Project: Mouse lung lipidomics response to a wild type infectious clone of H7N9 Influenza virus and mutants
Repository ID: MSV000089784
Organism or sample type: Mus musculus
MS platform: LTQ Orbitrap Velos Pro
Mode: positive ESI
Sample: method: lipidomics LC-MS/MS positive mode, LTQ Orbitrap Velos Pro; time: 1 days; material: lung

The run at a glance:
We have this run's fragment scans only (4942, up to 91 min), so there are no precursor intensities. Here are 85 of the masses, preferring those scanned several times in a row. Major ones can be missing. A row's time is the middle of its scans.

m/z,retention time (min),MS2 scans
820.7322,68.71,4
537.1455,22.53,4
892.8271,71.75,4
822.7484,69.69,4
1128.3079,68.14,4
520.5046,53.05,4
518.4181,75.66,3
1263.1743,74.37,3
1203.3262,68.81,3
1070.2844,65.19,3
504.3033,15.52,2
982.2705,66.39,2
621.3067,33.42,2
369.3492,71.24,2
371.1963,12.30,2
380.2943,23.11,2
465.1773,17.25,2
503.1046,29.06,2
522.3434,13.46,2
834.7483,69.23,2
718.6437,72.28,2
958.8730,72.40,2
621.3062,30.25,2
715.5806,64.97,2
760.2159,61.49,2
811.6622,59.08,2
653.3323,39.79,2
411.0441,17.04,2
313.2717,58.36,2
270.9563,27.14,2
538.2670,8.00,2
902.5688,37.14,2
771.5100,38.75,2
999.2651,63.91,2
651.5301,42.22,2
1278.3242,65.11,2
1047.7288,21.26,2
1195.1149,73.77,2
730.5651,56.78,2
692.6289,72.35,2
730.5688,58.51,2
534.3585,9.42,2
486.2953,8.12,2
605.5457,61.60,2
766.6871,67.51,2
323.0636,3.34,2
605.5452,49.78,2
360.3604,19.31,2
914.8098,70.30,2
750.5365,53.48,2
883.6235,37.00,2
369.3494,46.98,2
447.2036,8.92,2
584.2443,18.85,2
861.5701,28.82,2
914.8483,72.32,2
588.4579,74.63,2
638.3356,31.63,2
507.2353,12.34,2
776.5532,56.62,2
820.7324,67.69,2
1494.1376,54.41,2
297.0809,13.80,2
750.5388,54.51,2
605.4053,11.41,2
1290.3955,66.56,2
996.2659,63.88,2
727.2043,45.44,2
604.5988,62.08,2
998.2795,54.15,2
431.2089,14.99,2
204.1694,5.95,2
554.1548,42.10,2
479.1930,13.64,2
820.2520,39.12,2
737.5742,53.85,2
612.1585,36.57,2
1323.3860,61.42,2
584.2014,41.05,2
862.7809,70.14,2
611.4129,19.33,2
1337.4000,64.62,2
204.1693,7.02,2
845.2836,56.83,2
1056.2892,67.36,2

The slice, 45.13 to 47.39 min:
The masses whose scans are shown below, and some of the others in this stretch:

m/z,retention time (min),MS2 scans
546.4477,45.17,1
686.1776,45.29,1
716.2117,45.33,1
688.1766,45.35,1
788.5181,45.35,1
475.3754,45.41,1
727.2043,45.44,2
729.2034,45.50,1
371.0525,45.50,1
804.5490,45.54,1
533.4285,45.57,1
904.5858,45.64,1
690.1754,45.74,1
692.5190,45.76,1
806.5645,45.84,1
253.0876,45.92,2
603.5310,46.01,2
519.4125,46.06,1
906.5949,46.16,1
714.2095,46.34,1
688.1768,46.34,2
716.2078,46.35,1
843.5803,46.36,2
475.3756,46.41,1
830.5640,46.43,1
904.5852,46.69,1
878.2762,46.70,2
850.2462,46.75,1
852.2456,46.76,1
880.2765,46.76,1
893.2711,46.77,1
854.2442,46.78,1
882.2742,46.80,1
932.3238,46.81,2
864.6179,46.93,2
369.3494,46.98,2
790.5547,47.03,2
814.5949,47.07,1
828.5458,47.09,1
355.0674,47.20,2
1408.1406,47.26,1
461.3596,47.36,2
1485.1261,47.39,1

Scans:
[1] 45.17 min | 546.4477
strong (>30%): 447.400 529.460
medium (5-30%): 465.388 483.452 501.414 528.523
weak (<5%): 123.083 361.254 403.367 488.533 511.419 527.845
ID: Ion formula probably C34H60NO4+. This scan alone may not settle the call.

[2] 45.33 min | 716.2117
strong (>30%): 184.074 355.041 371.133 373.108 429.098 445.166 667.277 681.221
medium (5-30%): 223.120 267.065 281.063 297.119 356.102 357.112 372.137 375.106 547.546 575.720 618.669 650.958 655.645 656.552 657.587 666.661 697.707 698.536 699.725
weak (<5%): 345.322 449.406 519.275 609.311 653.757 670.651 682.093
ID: Tentative formulas, best first: C32H39NNaO16+, score 0.26. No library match.

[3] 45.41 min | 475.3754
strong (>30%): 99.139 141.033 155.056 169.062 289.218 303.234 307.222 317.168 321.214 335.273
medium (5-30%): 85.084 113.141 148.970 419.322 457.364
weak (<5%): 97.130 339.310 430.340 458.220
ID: Ion formula probably C30H51O4+. Much of the strong signal is not assigned to this ion.

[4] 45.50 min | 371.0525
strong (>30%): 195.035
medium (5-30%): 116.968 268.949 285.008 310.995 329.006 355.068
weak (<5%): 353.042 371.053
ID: Reads as metal adduct ion. Estimated probability 0.78.

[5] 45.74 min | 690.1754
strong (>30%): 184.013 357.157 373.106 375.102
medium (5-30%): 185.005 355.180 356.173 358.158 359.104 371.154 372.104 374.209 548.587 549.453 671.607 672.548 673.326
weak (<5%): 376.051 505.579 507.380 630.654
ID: Tentative formulas, best first: C33H33NNaO14+, score 0.17. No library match.

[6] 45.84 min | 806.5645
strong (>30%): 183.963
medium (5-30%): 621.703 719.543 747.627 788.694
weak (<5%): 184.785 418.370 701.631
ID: C46H81NO8P+; most likely C46H80NO8P as [M+H]+. No structure assigned. Estimated probability 0.73. Likely class: Glycerophospholipids.
Peaks:
- 183.963 C2H3NO7P+

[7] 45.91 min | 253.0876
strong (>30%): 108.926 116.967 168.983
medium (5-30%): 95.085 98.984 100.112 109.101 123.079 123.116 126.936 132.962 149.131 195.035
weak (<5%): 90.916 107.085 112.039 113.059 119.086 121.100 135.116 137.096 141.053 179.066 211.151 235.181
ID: Fragments with one fitting formula: 149.131 C11H17+, 123.116 C9H15+, 109.101 C8H13+, 95.085 C7H11+. No confident formula. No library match.

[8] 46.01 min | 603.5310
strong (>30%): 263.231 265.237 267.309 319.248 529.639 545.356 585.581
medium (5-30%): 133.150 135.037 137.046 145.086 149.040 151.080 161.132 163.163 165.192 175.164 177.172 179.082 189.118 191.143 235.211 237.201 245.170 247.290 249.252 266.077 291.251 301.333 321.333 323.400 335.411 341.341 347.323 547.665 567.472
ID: Ion formula probably C39H71O4+.

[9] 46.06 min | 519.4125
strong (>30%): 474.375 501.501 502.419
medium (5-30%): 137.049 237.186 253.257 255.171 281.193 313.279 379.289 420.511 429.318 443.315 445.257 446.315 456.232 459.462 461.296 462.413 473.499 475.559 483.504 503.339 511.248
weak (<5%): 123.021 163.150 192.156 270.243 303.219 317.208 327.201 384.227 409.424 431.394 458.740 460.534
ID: Ion formula probably C31H55N2O4+. Another ion of the same compound would help confirm this. Much of the strong signal is not assigned to this ion.

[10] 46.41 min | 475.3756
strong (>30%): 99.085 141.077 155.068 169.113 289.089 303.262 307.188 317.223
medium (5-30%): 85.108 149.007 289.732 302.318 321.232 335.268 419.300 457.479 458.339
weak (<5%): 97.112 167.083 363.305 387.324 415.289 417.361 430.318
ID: Ion formula probably C30H51O4+. This scan alone may not settle the call. Much of the strong signal is not assigned to this ion.

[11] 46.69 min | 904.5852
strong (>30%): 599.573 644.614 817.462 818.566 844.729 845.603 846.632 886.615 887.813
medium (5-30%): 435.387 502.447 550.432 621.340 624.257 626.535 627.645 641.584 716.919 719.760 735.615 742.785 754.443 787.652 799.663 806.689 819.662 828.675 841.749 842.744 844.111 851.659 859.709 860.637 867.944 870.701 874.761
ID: Ion formula probably C47H87NO13P+. Much of the strong signal is not assigned to this ion.

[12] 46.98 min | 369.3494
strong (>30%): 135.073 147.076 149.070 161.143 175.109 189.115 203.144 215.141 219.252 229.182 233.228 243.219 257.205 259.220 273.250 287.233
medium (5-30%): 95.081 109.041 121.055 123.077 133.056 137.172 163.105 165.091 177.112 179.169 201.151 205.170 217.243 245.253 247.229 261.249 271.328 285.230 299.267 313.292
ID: Composition C27H45+; not identified further. This scan alone may not settle the call. Much of the strong signal is not assigned to this ion.

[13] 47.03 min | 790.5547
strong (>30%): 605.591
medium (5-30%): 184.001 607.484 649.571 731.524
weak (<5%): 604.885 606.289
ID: Composition C42H81NO10P+; not identified further. This scan alone may not settle the call.

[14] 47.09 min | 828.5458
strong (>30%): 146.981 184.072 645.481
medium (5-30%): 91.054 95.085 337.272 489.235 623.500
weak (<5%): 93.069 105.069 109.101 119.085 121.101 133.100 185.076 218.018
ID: Probably PC 38:6, C46H80NO8P, as [M+Na]+. Estimated probability 0.89.
Peaks:
- 91.054 C7H7+
- 95.085 C7H11+
- 109.101 C8H13+
- 119.085 C9H11+
- 133.100 C10H13+
- 146.981 C2H5NaO4P+
- 337.272 C21H37O3+
- 489.235 C25H39NaO6P+

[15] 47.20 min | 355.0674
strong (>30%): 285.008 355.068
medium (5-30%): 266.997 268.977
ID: Reads as siloxane background ion. Estimated probability 0.95.

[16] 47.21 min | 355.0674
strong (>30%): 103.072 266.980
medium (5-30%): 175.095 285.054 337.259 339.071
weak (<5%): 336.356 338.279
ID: Reads as siloxane background ion. This scan alone may not settle the call. Estimated probability 0.93.

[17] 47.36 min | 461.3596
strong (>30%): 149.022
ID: Ion formula probably C29H49O4+. Estimated probability 0.72. Likely class: Benzene and substituted derivatives.
Peaks:
- 149.022 C8H5O3+
Possible structures for C29H48O4 [M+H]+ (probability):
- 1-O-decyl 2-O-undecyl benzene-1,2-dicarboxylate, CCCCCCCCCCCOC(=O)c1ccccc1C(=O)OCCCCCCCCCC: 20%
- 1-O-decyl 2-O-(9-methyldecyl) benzene-1,2-dicarboxylate, CCCCCCCCCCOC(=O)c1ccccc1C(=O)OCCCCCCCCC(C)C: 7%
- CCCCCCCCCCCCCCOC(=O)c1ccccc1C(=O)OC(C)CCC(C)C: 4%
- 2-O-(8-methylnonyl) 1-O-undecyl benzene-1,2-dicarboxylate, CCCCCCCCCCCOC(=O)c1ccccc1C(=O)OCCCCCCCC(C)C: 4%
- 1-O-butyl 2-O-heptadecyl benzene-1,2-dicarboxylate, CCCCCCCCCCCCCCCCCOC(=O)c1ccccc1C(=O)OCCCC: 3%
- other: 62%

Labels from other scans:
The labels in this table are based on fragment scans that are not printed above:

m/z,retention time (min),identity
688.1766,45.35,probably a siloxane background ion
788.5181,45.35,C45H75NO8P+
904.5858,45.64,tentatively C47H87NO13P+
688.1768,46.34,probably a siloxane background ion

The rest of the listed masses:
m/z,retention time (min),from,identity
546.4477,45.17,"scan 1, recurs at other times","tentatively C34H60NO4+ (perhaps background, or a peak's tail)"
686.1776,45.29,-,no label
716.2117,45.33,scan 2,no label
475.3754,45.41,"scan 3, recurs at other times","tentatively C30H51O4+ (the spectrum may be mixed) (perhaps background, or a peak's tail)"
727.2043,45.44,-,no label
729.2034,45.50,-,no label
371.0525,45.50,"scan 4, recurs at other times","probably a metal adduct ion (perhaps background, or a peak's tail)"
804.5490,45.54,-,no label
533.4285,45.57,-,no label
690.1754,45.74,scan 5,no label
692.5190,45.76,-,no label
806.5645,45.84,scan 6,probably C46H80NO8P [M+H]+
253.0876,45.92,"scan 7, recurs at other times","no label (perhaps background, or a peak's tail)"
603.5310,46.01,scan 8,tentatively C39H71O4+
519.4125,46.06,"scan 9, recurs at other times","tentatively C31H55N2O4+ (the spectrum may be mixed) (perhaps background, or a peak's tail)"
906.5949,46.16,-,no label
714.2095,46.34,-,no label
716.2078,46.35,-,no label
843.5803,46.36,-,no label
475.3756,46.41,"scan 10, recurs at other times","tentatively C30H51O4+ (the spectrum may be mixed) (perhaps background, or a peak's tail)"
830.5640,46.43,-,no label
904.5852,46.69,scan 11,tentatively C47H87NO13P+ (the spectrum may be mixed)
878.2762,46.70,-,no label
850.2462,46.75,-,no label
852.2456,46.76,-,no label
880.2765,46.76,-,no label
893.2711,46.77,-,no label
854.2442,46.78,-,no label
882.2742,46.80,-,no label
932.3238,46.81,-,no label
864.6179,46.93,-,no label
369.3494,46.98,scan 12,probably C27H45+ (the spectrum may be mixed)
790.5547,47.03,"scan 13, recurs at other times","probably C42H81NO10P+ (perhaps background, or a peak's tail)"
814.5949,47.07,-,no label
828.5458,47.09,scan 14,"likely PC 38:6, C46H80NO8P [M+Na]+"
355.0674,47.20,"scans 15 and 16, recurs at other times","probably a siloxane background ion (perhaps background, or a peak's tail)"
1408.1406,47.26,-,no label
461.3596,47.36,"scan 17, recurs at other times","tentatively C29H49O4+ (perhaps background, or a peak's tail)"
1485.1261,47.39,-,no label